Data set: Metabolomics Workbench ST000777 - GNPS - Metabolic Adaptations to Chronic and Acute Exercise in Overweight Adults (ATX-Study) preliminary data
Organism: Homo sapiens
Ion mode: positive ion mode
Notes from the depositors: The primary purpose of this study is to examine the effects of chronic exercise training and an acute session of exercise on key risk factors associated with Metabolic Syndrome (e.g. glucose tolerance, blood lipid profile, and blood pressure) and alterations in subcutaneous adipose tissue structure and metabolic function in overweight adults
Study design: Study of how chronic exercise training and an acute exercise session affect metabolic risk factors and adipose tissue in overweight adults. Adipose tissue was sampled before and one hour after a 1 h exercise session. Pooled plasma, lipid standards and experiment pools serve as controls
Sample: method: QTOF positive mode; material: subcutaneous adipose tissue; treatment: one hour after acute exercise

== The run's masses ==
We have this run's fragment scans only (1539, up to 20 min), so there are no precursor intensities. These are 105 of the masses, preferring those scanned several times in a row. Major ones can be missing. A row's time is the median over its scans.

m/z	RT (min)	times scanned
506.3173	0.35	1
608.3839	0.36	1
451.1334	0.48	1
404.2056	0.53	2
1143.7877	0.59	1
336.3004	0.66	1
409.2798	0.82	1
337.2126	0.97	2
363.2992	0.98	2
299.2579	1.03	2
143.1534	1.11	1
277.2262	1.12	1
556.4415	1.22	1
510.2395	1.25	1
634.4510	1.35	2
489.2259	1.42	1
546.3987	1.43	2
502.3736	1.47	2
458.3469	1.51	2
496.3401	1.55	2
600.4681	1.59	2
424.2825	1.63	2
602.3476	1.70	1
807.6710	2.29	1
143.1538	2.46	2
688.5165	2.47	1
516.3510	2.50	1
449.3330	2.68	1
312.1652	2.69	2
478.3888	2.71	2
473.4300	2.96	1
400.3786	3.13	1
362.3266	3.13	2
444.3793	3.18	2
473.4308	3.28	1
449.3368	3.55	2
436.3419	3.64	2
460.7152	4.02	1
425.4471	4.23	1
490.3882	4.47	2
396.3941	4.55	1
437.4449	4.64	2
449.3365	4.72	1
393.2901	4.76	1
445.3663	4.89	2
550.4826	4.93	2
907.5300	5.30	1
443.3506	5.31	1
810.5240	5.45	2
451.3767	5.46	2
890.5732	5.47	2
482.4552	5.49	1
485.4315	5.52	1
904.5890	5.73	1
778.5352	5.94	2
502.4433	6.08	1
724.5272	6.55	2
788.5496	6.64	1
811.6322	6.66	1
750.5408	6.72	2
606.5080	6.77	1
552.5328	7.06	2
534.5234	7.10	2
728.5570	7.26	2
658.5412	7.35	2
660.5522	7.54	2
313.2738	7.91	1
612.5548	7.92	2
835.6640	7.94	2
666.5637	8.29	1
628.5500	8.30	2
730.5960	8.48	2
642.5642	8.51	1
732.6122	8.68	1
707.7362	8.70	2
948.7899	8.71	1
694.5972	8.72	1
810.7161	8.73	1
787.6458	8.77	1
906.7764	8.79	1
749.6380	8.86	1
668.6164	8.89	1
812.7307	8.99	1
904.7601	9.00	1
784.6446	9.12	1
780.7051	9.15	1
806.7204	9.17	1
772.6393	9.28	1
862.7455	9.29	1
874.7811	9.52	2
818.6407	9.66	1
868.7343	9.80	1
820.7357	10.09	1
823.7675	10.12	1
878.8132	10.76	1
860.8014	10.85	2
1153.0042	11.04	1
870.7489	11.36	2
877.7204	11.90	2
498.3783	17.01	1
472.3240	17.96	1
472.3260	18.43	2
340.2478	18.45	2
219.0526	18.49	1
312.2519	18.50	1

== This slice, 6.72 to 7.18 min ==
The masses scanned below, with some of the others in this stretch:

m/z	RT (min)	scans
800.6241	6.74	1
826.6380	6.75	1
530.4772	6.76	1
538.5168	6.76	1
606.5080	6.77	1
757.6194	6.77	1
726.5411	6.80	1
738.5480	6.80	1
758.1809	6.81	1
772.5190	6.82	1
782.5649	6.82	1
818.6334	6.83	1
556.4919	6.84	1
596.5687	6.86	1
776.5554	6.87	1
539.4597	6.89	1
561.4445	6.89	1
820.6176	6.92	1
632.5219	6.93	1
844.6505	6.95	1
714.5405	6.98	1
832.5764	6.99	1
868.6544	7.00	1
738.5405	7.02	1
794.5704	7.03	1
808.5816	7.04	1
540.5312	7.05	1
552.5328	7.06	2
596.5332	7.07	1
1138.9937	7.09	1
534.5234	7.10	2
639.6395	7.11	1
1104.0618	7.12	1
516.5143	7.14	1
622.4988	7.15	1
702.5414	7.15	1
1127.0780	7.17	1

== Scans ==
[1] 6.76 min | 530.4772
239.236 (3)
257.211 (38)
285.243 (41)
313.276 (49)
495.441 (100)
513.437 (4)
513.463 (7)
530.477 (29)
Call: DG 28:0, C31H60O5, [M+NH4]+; diacylglycerol by its class-specific fragments. Sum composition; the individual chains are not resolved.
Fragment ions: 257.211 C15H29O3+; 285.243 C17H33O3+; 495.441 C31H59O4+ loss of H2O + NH3; 530.477 C31H64NO5+ (precursor)

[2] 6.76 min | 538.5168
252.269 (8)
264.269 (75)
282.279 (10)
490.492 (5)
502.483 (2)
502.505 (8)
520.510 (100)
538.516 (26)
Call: The fragments point to ceramide: Cer 18:1;O2/16:0, C34H67NO3, [M+H]+.
Fragment ions: 252.269 C17H34N+; 264.269 C18H34N+; 282.279 C18H36NO+; 520.510 C34H66NO2+ loss of H2O; 538.516 C34H68NO3+ (precursor)

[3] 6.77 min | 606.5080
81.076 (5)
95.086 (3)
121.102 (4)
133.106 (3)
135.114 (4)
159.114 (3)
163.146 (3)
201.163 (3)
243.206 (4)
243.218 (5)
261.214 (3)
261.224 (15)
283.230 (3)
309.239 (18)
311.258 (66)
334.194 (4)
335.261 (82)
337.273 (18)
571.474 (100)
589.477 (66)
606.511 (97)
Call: [M+NH4]+ of DG 16:1_18:3, C37H64O5 (rule-based lipid annotation). Chain lengths come from the fragments; sn-positions and double-bond positions are open.
Fragment ions: 311.258 C19H35O3+; 337.273 C21H37O3+; 571.474 C37H63O4+ loss of H2O + NH3; 606.511 C37H68NO5+ (precursor)

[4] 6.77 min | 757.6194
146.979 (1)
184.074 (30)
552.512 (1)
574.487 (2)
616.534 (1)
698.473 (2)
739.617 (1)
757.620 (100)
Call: Lipid SM 38:2;O2 (C43H85N2O6P, [M+H]+); chains and positions are not fixed. (p = 1.00).
Fragment ions: 184.074 C5H15NO4P+; 757.620 C43H86N2O6P+ (precursor)

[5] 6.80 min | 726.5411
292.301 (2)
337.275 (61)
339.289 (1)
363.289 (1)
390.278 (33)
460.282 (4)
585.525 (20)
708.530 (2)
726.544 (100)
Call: Lipid PE O-36:4 (C41H76NO7P, [M+H]+); chains and positions are not fixed. (p = 0.99).
Fragment ions: 292.301 C20H38N+; 337.275 C21H37O3+; 460.282 C23H43NO6P+; 585.525 C39H69O3+ loss of C2H8NO4P; 726.544 C41H77NO7P+ (precursor)

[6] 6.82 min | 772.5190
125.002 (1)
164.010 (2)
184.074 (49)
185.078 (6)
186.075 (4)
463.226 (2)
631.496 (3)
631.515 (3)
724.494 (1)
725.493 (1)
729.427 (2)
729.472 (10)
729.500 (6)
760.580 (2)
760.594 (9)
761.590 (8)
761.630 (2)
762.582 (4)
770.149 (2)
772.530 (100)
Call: The ion is C43H76NNaO7P+. (p = 0.94). Class: Glycerophospholipids. This ion alone may not settle the call.
Fragment ions: 729.472 C40H69NNaO7P+•; 772.530 C43H76NNaO7P+ (precursor)

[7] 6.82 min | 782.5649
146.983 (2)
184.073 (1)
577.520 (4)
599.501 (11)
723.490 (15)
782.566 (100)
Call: Lipid PC 34:1 (C42H82NO8P, [M+Na]+); chains and positions are not fixed. (p = 0.94).
Fragment ions: 146.983 C2H5NaO4P+; 723.490 C39H73NaO8P+ loss of C3H9N; 782.566 C42H82NNaO8P+ (precursor)

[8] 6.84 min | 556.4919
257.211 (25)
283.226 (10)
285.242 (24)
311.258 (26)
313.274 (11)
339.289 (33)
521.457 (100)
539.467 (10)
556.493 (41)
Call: [M+NH4]+ of DG 30:1, C33H62O5 (rule-based lipid annotation). Sum composition; the individual chains are not resolved.
Fragment ions: 257.211 C15H29O3+; 283.226 C17H31O3+; 285.242 C17H33O3+; 311.258 C19H35O3+; 313.274 C19H37O3+; 339.289 C21H39O3+; 521.457 C33H61O4+ loss of H2O + NH3; 539.467 C33H63O5+ loss of NH3; 556.493 C33H66NO5+ (precursor)

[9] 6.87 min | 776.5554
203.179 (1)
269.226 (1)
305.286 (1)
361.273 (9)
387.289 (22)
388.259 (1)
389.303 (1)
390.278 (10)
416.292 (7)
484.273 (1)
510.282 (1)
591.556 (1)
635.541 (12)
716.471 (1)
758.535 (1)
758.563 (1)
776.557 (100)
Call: Ion C45H79NO7P+, likely [M+H]+ of C45H78NO7P; structure open. (p = 0.97). Class: Glycerophospholipids.
Fragment ions: 361.273 C23H37O3+; 387.289 C25H39O3+; 416.292 C22H43NO4P+; 635.541 C43H71O3+ loss of C2H8NO4P; 776.557 C45H79NO7P+ (precursor)

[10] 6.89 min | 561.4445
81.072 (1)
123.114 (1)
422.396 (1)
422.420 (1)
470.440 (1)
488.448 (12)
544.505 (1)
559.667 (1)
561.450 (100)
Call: Tentative composition C33H62NaO5+. This ion alone may not settle the call.

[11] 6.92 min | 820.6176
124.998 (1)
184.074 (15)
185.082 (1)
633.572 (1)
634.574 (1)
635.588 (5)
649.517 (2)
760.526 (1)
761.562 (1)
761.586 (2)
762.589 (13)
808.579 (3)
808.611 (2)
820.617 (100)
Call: Level 3: PC O-40:6 | C48H86NO7P | [M+H]+. Only the total of carbons and double bonds is known.
Fragment ions: 184.074 C5H15NO4P+; 634.574 C40H76NO4+ loss of C8H11O3P; 649.517 C36H74O7P+ loss of C12H13N; 761.586 C46H82O6P+ loss of C2H5NO; 762.589 C46H83O6P+•; 820.617 C48H87NO7P+ (precursor)

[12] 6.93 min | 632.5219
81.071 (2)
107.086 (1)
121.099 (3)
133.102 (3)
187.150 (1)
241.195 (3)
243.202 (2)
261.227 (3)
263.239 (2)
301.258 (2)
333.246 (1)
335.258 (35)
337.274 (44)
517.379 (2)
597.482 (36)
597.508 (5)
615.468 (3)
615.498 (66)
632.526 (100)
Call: Ion C39H70NO5+, likely [M+NH4]+ of C39H66O5; structure open. (p = 0.98). Class: Glycerolipids.
Fragment ions: 241.195 C18H25+; 335.258 C21H35O3+; 337.274 C21H37O3+; 615.498 C39H67O5+ loss of NH3; 632.526 C39H70NO5+ (precursor)

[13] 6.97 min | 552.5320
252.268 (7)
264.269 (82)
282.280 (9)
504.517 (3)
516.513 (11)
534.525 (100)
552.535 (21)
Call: Cer 18:1;O2/17:0, C35H69NO3, [M+H]+; ceramide by its class-specific fragments. Double-bond positions are not determined.
Fragment ions: 252.268 C17H34N+; 264.269 C18H34N+; 282.280 C18H36NO+; 516.513 C35H66NO+ loss of 2 H2O; 534.525 C35H68NO2+ loss of H2O; 552.535 C35H70NO3+ (precursor)

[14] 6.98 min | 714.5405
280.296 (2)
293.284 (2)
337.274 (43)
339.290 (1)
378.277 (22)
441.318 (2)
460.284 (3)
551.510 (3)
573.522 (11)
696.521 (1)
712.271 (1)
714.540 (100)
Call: Tentative composition C40H77NO7P+.
Fragment ions: 293.284 C20H37O+; 337.274 C21H37O3+; 378.277 C19H41NO4P+; 460.284 C23H43NO6P+; 573.522 C38H69O3+ loss of C2H8NO4P; 714.540 C40H77NO7P+ (precursor)

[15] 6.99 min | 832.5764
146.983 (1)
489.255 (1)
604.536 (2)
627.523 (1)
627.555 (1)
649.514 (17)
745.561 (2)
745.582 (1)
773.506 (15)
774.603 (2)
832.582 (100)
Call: Ion C46H84NNaO8P+, likely [M+Na]+ of C46H84NO8P; structure open. (p = 0.78). Class: Glycerophospholipids.
Fragment ions: 773.506 C43H75NaO8P+ loss of C3H9N; 832.582 C46H84NNaO8P+ (precursor)

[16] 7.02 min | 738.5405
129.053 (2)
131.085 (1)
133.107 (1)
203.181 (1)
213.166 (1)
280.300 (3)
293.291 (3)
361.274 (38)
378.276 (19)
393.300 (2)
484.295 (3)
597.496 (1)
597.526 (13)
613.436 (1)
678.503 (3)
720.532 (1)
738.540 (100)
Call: Ion C42H77NO7P+, likely [M+H]+ of C42H76NO7P; structure open. (p = 0.96). Class: Glycerophospholipids.
Fragment ions: 280.300 C19H38N+; 361.274 C23H37O3+; 378.276 C19H41NO4P+; 393.300 C24H41O4+; 597.526 C40H69O3+ loss of C2H8NO4P; 738.540 C42H77NO7P+ (precursor)

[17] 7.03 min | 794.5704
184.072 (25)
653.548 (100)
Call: The ion is C45H81NO8P+.

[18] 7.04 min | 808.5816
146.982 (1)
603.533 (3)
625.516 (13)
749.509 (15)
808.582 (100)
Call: Tentative composition C44H84NNaO8P+. (p = 0.64). Class: Glycerophospholipids.
Fragment ions: 146.982 C2H5NaO4P+; 749.509 C41H75NaO8P+ loss of C3H9N; 808.582 C44H84NNaO8P+ (precursor)

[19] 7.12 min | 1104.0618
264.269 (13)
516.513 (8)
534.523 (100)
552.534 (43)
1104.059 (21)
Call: Comes out with scan 13, and together they fit one molecule, C35H69NO3, as [M+H]+ there and [2M+H]+ here. So this ion is probably C70H139N2O6+.

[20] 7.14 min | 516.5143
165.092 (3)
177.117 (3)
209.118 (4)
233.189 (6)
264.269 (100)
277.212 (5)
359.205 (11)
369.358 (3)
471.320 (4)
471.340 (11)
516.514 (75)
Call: Tentatively the lipid Cer 35:1;O2 (C35H69NO3, [M+H-2H2O]+). (p = 0.65).
Fragment ions: 233.189 C16H25O+; 264.269 C18H34N+; 516.514 C35H66NO+ (precursor)

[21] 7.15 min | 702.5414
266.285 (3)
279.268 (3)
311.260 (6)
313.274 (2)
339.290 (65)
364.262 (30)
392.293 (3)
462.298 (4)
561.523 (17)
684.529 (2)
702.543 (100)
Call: Ion C39H77NO7P+, likely [M+H]+ of C39H76NO7P; structure open. (p = 1.00). Class: Glycerophospholipids.
Fragment ions: 266.285 C18H36N+; 279.268 C19H35O+; 339.290 C21H39O3+; 392.293 C20H43NO4P+; 462.298 C23H45NO6P+; 561.523 C37H69O3+ loss of C2H8NO4P; 702.543 C39H77NO7P+ (precursor)

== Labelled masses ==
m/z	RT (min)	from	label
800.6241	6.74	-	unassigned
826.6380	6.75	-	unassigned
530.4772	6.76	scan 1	DG 28:0, C31H60O5 [M+NH4]+
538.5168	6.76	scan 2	Cer 18:1;O2/16:0, C34H67NO3 [M+H]+
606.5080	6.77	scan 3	DG 16:1_18:3, C37H64O5 [M+NH4]+
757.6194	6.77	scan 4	SM 38:2;O2, C43H85N2O6P [M+H]+
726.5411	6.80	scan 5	PE O-36:4, C41H76NO7P [M+H]+
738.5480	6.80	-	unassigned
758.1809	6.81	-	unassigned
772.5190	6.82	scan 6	probably C43H76NNaO7P+
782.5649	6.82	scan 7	PC 34:1, C42H82NO8P [M+Na]+
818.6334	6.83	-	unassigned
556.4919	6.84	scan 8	DG 30:1, C33H62O5 [M+NH4]+
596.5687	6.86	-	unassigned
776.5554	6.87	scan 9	probably C45H78NO7P [M+H]+
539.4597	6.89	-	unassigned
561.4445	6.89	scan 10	tentatively C33H62NaO5+
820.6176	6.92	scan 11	PC O-40:6, C48H86NO7P [M+H]+
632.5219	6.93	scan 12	probably C39H66O5 [M+NH4]+
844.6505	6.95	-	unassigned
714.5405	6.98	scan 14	tentatively C40H77NO7P+
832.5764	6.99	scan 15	probably C46H84NO8P [M+Na]+
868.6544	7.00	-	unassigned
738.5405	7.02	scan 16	probably C42H76NO7P [M+H]+
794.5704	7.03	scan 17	probably C45H81NO8P+
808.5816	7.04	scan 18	tentatively C44H84NNaO8P+
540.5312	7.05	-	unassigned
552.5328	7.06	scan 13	Cer 18:1;O2/17:0, C35H69NO3 [M+H]+
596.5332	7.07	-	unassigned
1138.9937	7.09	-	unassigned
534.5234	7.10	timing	probably [M+H-H2O]+ of the molecule that gives 552.5328 (Cer 18:1;O2/17:0)
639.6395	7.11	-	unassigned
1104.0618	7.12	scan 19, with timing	probably [2M+H]+ of the molecule that gives 552.5328 (Cer 18:1;O2/17:0)
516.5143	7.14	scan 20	tentatively Cer 35:1;O2, C35H69NO3 [M+H-2H2O]+
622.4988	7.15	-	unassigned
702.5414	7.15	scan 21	probably C39H76NO7P [M+H]+
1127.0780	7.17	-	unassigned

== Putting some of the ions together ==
- At 7.06 min, 3 masses probably come from one molecule, Cer 18:1;O2/17:0 (C35H69NO3): 552.5328 [M+H]+, 534.5234 [M+H-H2O]+ and 1104.0618 [2M+H]+.